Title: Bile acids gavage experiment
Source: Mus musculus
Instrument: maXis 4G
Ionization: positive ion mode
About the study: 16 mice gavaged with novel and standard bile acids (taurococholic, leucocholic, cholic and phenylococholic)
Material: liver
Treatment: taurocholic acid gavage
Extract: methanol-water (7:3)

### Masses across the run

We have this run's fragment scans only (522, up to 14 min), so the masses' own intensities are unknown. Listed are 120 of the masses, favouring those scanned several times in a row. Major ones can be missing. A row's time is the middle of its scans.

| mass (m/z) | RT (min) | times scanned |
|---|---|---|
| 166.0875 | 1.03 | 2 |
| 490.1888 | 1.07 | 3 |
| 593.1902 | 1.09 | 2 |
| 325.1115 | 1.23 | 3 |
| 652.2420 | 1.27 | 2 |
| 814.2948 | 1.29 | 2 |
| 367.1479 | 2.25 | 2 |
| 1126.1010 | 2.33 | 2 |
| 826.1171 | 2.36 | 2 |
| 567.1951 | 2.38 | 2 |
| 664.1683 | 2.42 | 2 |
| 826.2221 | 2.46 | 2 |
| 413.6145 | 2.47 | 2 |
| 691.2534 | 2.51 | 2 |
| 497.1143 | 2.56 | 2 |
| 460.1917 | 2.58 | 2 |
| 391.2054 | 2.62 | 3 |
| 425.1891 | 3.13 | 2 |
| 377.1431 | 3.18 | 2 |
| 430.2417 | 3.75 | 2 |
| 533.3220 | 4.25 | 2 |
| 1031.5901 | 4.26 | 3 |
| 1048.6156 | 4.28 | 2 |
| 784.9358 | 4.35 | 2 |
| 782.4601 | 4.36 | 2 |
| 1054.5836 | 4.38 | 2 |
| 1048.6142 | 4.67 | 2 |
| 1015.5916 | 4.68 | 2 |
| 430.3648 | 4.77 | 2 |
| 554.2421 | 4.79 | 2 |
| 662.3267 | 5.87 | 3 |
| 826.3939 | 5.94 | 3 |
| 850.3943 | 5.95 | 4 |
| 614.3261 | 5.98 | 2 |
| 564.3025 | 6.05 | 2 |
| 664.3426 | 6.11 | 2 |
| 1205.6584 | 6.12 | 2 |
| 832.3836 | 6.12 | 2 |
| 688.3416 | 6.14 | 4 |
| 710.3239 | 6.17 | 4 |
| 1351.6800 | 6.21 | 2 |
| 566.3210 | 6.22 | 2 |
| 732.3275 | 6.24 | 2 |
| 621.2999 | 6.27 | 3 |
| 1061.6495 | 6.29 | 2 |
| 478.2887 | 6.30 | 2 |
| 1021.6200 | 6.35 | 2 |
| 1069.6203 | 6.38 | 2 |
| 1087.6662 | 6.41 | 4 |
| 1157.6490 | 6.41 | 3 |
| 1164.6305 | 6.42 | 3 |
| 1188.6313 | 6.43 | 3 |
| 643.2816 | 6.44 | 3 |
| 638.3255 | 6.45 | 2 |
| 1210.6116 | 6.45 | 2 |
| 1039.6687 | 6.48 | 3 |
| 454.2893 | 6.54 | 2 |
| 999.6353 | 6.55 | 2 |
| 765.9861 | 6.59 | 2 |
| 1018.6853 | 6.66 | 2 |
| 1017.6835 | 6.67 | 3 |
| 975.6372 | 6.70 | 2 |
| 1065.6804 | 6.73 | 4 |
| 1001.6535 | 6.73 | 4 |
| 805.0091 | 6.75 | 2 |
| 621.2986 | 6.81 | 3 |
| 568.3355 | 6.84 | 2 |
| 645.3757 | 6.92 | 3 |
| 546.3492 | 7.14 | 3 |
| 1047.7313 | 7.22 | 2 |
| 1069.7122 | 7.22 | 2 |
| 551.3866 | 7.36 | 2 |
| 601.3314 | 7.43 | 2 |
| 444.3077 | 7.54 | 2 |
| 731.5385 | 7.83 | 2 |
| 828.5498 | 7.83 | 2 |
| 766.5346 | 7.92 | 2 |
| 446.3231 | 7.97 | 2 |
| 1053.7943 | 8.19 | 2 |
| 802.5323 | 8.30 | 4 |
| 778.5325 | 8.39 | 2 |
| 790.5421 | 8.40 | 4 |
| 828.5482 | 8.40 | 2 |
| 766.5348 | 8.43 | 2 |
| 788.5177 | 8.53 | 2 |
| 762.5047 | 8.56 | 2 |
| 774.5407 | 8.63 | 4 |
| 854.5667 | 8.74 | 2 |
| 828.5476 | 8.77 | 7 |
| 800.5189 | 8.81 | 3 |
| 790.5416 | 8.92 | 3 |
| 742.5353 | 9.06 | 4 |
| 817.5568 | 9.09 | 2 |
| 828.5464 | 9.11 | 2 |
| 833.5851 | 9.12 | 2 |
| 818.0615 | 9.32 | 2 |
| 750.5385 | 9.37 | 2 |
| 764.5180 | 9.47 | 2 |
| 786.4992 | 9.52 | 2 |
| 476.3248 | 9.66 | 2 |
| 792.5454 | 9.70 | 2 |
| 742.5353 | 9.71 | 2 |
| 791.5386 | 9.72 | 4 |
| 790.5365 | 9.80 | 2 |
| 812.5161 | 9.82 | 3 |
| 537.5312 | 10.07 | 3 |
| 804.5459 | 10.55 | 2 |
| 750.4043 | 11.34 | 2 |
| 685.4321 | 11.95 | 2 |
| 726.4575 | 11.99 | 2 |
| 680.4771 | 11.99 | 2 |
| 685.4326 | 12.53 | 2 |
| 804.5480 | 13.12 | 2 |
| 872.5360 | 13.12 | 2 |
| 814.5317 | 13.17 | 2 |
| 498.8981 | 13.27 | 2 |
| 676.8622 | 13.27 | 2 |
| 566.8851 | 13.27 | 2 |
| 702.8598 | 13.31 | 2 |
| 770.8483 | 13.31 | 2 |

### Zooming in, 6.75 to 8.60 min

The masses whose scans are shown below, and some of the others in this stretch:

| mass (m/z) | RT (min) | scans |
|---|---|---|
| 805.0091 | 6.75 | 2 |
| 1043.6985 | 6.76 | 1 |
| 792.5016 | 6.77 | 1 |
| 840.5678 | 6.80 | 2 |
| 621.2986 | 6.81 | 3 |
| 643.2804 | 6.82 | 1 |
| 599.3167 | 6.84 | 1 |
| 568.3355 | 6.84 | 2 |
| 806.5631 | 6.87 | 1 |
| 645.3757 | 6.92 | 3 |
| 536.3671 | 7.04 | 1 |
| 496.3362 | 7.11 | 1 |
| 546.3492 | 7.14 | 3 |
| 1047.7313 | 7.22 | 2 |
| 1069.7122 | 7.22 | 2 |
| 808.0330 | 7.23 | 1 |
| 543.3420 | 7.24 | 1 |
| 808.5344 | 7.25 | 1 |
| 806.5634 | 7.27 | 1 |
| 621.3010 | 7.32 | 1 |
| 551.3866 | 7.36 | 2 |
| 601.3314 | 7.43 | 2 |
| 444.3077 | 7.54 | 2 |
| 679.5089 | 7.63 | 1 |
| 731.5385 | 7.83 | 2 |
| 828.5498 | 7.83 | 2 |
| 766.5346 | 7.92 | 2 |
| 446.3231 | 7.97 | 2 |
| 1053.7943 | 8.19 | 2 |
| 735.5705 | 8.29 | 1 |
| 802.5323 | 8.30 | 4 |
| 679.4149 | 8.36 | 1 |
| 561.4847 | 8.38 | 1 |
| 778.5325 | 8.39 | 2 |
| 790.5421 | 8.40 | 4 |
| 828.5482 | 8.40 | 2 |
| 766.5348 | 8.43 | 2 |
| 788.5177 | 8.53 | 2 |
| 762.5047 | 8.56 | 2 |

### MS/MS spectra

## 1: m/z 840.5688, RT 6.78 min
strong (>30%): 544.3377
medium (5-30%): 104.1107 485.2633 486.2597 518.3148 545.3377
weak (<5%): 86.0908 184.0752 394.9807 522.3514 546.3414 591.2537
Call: Tentatively the lipid PC 36:2;O2 (C44H84NO10P, [M+Na]+). This ion alone may not settle the call.
Peaks:
184.0752 C12H10NO+
486.2597 C22H42NNaO7P+
544.3377 C26H52NNaO7P+

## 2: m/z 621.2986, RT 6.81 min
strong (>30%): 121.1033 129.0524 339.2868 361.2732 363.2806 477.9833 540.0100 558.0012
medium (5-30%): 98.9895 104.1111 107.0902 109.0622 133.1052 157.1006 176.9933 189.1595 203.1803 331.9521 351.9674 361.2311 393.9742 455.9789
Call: The ion is C29H50O12P+. This scan alone may not settle the call. Some main peaks are unassigned, so the spectrum may be mixed.

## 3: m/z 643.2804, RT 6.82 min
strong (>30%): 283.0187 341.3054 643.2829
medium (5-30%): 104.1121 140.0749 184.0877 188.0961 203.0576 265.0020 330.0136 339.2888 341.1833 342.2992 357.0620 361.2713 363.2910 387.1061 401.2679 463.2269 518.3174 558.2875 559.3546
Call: Tentatively the lipid LPI 20:4 (C29H49O12P, [M+Na]+). This scan alone may not settle the call.
Peaks:
283.0187 C6H13NaO9P+
341.3054 C21H41O3+
361.2713 C21H38NaO3+
363.2910 C23H39O3+
387.1061 C13H24O11P+
643.2829 C29H49NaO12P+ precursor

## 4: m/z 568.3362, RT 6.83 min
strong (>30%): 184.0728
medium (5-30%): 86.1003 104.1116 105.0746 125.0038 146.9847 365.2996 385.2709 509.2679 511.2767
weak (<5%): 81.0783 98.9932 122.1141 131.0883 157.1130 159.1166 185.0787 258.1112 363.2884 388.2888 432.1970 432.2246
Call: Likely the lipid LPC 22:6 (C30H50NO7P, [M+H]+). This scan alone may not settle the call.
Peaks:
146.9847 C4H4O4P+
184.0728 C5H15NO4P+
258.1112 C8H21NO6P+
385.2709 C18H42O6P+ (loss of C12H9NO)
509.2679 C27H42O7P+ (loss of C3H9N)

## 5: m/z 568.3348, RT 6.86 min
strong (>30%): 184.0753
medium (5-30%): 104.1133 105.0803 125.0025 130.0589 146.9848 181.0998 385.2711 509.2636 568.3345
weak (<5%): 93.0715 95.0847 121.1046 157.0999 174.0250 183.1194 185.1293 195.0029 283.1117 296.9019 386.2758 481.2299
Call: Likely the lipid LPC 22:6 (C30H50NO7P, [M+H]+).
Peaks:
146.9848 C4H4O4P+
181.0998 C7H18O3P+
184.0753 C12H10NO+
385.2711 C18H42O6P+ (loss of C12H9NO)
568.3345 C30H51NO7P+ precursor

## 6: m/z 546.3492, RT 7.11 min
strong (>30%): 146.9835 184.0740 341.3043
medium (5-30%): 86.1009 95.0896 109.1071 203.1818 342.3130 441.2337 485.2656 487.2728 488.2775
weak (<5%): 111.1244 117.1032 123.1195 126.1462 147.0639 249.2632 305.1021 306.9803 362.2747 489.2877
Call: Ion formula probably C26H54NNaO7P+. This scan alone may not settle the call.

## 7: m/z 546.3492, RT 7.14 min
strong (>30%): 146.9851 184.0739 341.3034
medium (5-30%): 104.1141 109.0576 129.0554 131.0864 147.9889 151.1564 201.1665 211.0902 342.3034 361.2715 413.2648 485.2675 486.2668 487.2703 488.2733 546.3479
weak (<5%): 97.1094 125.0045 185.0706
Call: Ion C26H54NNaO7P+, likely [M+Na]+ of C26H54NO7P; structure open. This scan alone may not settle the call.
Peaks:
129.0554 C6H9O3+
131.0864 C10H11+
146.9851 C4H4O4P+
546.3479 C26H54NNaO7P+ precursor

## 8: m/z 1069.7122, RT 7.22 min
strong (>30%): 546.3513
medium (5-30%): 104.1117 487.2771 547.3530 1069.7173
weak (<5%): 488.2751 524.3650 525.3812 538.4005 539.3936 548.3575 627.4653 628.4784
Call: Ion formula probably C52H108N2NaO14P2+. This ion alone may not settle the call. Some main peaks are unassigned, so the spectrum may be mixed.

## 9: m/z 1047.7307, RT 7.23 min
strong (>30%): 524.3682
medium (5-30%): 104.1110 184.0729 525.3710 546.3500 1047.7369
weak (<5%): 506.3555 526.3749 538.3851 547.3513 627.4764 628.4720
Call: The ion is C52H109N2O14P2+. Some main peaks are unassigned, so the spectrum may be mixed.

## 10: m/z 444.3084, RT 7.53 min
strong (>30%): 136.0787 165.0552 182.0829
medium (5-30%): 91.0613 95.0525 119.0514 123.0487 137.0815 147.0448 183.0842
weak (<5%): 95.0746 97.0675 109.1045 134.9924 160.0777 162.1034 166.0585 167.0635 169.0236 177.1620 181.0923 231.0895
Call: FA 18:2 amide of tyrosine, C27H41NO4, [M+H]+ (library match). Double-bond position and branching are not determined.
Peaks:
147.0448 C9H7O2+
165.0552 C9H9O3+

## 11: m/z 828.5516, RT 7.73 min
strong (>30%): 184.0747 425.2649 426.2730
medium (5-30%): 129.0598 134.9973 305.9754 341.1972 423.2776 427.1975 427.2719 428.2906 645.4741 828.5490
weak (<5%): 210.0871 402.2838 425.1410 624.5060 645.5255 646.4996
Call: The ion is C48H79NO8P+.

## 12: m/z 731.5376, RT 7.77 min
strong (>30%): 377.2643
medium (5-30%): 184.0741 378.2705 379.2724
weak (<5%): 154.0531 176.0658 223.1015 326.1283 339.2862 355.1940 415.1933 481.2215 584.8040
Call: The ion is C42H76NaO8+. This scan alone may not settle the call.

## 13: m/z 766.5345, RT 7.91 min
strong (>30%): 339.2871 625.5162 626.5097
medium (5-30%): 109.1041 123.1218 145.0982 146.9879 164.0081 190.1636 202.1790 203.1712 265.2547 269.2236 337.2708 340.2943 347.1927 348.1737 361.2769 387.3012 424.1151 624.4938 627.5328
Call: phosphatidylethanolamine; PE 38:5; C43H76NO8P; [M+H]+. Only the total of carbons and double bonds is known.
Peaks:
387.3012 C22H44O3P+
627.5328 C41H71O4+ (loss of C2H6NO4P)

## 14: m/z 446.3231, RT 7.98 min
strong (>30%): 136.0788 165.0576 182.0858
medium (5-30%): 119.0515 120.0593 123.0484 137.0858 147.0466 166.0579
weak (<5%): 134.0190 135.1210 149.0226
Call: Ion formula probably C27H44NO4+. This scan alone may not settle the call. Some main peaks are unassigned, so the spectrum may be mixed.

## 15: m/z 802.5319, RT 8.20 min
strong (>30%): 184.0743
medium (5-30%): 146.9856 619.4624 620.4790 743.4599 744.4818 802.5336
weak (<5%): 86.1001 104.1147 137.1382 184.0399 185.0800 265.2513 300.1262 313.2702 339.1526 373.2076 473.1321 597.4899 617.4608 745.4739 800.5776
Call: The ion is C44H78NNaO8P+.
Peaks:
743.4599 C41H69NaO8P+ (loss of C3H9N)
802.5336 C44H78NNaO8P+ precursor

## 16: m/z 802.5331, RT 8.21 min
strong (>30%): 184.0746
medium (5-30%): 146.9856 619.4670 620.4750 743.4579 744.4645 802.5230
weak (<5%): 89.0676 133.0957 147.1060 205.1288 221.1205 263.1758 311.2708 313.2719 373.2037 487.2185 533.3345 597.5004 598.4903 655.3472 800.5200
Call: The ion is C44H78NNaO8P+. Class: Glycerophospholipids.

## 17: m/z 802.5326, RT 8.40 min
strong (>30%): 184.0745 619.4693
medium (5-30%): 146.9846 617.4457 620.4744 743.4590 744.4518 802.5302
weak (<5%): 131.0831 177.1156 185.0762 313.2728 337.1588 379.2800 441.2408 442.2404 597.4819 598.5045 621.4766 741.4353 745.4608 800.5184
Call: The ion is C44H78NNaO8P+.
Peaks:
146.9846 C4H4O4P+
802.5302 C44H78NNaO8P+ precursor

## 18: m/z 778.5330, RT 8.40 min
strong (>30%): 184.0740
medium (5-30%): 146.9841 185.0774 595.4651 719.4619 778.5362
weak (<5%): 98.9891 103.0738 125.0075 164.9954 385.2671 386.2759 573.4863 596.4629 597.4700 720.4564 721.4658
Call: Lipid PC 36:6 (C44H76NO8P, [M+H]+); chains and positions are not fixed.
Peaks:
146.9841 C4H4O4P+
184.0740 C5H15NO4P+
778.5362 C44H77NO8P+ precursor

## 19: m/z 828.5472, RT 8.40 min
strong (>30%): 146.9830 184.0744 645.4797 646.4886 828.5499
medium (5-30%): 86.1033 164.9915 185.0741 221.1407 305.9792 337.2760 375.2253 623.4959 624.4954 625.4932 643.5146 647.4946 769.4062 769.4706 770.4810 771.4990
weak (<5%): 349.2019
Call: Ion formula probably C46H80NNaO8P+. Class: Glycerophospholipids.
Peaks:
146.9830 C2H5NaO4P+
337.2760 C21H37O3+
349.2019 C20H29O5+
828.5499 C46H80NNaO8P+ precursor

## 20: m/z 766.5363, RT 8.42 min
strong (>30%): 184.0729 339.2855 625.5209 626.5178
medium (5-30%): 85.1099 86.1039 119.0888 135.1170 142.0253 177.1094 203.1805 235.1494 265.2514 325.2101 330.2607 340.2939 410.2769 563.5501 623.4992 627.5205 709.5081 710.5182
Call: Ion formula probably C43H77NO8P+.
Peaks:
135.1170 C10H15+
184.0729 C5H15NO4P+
203.1805 C15H23+
235.1494 C18H19+
625.5209 C41H69O4+ (loss of C2H8NO4P)
626.5178 C40H68NO4+ (loss of C3H9O4P)
709.5081 C40H72NO7P+•

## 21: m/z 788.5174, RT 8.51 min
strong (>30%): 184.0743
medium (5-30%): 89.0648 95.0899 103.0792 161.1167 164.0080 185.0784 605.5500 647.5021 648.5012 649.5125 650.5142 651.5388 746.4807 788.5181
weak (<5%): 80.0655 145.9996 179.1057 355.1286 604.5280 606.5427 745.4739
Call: Ion formula probably C43H76NNaO8P+. This ion alone may not settle the call.
Peaks:
145.9996 C4H5NO3P+
161.1167 C8H17O3+
164.0080 C2H8NNaO4P+
604.5280 C36H71NNaO4+ (loss of C7H5O4P)
647.5021 C41H68NaO4+ (loss of C2H8NO4P)
788.5181 C43H76NNaO8P+ precursor

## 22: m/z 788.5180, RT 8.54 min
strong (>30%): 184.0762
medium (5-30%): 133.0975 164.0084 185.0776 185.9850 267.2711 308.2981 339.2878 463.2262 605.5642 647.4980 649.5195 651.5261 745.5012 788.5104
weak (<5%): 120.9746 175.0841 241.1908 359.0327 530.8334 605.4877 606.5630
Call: Ion formula probably C45H75NO8P+. Class: Glycerophospholipids.
Peaks:
184.0762 C12H10NO+
359.0327 C17H12O7P+
463.2262 C25H36O6P+
605.5642 C43H73O+ (loss of C2H2NO7P)
606.5630 C42H72NO+ (loss of C3H3O7P)
649.5195 C43H69O4+ (loss of C2H6NO4P)

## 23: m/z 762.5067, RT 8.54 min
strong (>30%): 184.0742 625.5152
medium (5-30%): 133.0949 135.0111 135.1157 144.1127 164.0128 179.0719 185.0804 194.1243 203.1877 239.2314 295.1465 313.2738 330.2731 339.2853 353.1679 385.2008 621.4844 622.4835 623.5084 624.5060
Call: Ion formula probably C43H73NO8P+. This scan alone may not settle the call.
Peaks:
184.0742 C5H15NO4P+
295.1465 C16H24O3P+
313.2738 C19H37O3+
623.5084 C37H70NO4P+•

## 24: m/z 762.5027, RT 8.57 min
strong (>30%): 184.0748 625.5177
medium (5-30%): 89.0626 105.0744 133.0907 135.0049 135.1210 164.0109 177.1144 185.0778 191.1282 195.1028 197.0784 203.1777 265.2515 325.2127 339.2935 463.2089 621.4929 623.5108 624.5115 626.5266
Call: Ion formula probably C43H73NO8P+.

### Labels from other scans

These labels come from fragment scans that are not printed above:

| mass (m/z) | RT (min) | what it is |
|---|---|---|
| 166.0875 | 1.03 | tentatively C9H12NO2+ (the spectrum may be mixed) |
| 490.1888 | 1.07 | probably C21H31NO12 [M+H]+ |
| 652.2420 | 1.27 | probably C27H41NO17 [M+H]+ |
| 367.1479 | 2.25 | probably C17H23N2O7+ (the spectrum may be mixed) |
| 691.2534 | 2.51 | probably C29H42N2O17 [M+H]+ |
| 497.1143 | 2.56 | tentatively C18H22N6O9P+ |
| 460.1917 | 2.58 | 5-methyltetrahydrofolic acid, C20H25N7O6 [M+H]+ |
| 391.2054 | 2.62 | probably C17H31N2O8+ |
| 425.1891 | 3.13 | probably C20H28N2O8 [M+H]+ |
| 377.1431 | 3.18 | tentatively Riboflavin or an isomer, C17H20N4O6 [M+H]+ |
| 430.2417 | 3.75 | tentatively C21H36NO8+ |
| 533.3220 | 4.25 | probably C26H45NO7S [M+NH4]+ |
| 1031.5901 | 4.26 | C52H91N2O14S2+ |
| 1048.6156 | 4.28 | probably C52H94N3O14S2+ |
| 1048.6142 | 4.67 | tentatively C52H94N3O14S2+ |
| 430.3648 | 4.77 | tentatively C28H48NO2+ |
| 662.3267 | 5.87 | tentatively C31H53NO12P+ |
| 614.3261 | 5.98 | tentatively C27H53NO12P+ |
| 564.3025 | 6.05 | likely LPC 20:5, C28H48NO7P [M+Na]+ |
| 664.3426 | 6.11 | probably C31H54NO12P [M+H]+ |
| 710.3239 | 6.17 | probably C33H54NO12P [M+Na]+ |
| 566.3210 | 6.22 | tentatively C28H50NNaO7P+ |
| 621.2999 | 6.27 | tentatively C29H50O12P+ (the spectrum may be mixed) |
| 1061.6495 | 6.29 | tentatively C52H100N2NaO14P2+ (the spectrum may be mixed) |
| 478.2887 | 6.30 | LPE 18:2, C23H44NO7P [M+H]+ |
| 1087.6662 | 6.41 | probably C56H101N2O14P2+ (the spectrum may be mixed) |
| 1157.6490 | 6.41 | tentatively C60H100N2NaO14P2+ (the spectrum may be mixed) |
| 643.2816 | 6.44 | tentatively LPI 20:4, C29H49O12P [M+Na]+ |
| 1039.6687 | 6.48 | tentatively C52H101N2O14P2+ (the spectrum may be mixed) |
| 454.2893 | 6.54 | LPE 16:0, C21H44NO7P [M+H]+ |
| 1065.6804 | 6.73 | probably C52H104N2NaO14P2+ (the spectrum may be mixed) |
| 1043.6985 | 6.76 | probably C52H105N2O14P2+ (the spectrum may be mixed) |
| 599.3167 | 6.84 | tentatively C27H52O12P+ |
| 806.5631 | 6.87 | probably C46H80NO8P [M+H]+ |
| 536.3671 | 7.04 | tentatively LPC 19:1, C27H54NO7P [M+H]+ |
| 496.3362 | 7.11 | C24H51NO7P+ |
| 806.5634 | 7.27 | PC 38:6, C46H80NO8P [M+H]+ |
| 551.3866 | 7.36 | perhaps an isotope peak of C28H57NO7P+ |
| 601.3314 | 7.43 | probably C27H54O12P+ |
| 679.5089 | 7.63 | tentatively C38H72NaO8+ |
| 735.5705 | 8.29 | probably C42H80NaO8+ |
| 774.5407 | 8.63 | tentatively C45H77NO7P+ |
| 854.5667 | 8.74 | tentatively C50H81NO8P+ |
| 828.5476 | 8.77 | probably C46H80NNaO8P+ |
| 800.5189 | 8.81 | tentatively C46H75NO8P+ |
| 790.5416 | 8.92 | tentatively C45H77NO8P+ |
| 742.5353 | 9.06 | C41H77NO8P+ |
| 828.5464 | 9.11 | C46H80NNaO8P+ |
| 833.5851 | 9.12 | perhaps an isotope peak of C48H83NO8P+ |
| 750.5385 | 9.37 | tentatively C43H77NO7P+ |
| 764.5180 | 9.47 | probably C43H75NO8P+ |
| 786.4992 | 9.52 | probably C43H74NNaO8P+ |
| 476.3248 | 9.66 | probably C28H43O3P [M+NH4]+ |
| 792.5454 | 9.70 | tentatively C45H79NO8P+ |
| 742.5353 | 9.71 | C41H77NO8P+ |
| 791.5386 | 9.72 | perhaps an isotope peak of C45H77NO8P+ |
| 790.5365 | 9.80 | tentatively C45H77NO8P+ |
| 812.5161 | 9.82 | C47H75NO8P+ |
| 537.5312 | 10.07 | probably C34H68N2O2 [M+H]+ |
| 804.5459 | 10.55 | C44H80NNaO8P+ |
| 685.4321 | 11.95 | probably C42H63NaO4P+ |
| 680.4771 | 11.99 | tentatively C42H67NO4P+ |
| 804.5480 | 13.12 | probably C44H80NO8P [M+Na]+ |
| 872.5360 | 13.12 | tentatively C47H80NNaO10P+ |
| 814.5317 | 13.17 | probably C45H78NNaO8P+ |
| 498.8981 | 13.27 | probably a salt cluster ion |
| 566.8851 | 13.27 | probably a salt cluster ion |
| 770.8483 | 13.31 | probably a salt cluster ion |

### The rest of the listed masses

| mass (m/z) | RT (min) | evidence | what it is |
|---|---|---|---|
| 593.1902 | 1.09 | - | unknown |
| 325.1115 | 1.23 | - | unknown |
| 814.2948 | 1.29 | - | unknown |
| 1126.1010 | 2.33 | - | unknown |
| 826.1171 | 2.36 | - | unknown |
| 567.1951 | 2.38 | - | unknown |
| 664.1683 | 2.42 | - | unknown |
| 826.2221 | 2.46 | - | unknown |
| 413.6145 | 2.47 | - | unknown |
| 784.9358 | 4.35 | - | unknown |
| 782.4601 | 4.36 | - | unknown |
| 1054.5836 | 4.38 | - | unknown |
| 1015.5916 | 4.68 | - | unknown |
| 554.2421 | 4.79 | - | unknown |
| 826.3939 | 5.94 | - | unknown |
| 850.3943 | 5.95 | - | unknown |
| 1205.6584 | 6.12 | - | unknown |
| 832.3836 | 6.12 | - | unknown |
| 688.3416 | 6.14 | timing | probably [M+H]+ of the molecule that gives 710.3239 (C33H54NO12P) |
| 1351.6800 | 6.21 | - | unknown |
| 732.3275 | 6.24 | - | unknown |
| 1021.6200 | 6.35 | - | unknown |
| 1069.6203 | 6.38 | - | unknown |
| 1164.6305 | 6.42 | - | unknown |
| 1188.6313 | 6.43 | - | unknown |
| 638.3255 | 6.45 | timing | probably [M+NH4]+ of the molecule that gives 643.2816 (tentatively LPI 20:4) |
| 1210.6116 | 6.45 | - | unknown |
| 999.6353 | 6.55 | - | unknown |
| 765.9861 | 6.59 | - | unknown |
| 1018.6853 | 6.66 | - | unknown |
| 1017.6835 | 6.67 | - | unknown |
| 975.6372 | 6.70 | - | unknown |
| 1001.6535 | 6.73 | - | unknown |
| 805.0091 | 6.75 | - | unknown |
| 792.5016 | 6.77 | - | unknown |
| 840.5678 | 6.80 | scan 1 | tentatively PC 36:2;O2, C44H84NO10P [M+Na]+ |
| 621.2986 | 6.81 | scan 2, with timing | probably [M+H]+ of the molecule that gives 643.2804 (tentatively LPI 20:4) |
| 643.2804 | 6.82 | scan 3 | tentatively LPI 20:4, C29H49O12P [M+Na]+ |
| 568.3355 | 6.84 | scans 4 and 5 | likely LPC 22:6, C30H50NO7P [M+H]+ |
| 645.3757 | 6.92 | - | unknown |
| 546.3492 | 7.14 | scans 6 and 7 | probably C26H54NO7P [M+Na]+ |
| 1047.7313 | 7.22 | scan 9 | probably C52H109N2O14P2+ (the spectrum may be mixed) |
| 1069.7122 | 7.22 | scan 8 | tentatively C52H108N2NaO14P2+ (the spectrum may be mixed) |
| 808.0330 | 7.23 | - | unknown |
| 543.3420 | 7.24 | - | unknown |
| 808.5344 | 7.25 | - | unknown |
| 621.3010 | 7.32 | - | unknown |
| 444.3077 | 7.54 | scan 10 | putatively FA 18:2 amide of tyrosine, C27H41NO4 [M+H]+ |
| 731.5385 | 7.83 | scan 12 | probably C42H76NaO8+ |
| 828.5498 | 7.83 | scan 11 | probably C48H79NO8P+ |
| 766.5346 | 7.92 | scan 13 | PE 38:5, C43H76NO8P [M+H]+ |
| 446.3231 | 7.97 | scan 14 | tentatively C27H44NO4+ (the spectrum may be mixed) |
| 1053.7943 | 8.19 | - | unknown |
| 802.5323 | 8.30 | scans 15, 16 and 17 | C44H78NNaO8P+ |
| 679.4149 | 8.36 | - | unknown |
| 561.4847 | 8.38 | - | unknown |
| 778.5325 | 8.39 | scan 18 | PC 36:6, C44H76NO8P [M+H]+ |
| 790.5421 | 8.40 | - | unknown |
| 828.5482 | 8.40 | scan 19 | tentatively C46H80NNaO8P+ |
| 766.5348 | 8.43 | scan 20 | tentatively C43H77NO8P+ |
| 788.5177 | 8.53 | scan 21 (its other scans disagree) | tentatively C43H76NNaO8P+ |
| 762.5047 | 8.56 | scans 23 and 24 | tentatively C43H73NO8P+ |
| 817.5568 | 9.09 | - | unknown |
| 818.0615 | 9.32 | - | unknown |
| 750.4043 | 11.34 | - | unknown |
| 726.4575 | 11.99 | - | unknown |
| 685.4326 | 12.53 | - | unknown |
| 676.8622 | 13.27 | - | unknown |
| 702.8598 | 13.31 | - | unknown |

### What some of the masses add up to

- At 6.17 min, 2 masses probably come from one molecule, C33H54NO12P: 710.3239 [M+Na]+ and 688.3416 [M+H]+.
- At 6.44 min, 2 masses probably come from one molecule, tentatively LPI 20:4 (C29H49O12P): 643.2816 [M+Na]+ and 638.3255 [M+NH4]+.
- At 6.82 min, 2 masses probably come from one molecule, tentatively LPI 20:4 (C29H49O12P): 643.2804 [M+Na]+ and 621.2986 [M+H]+.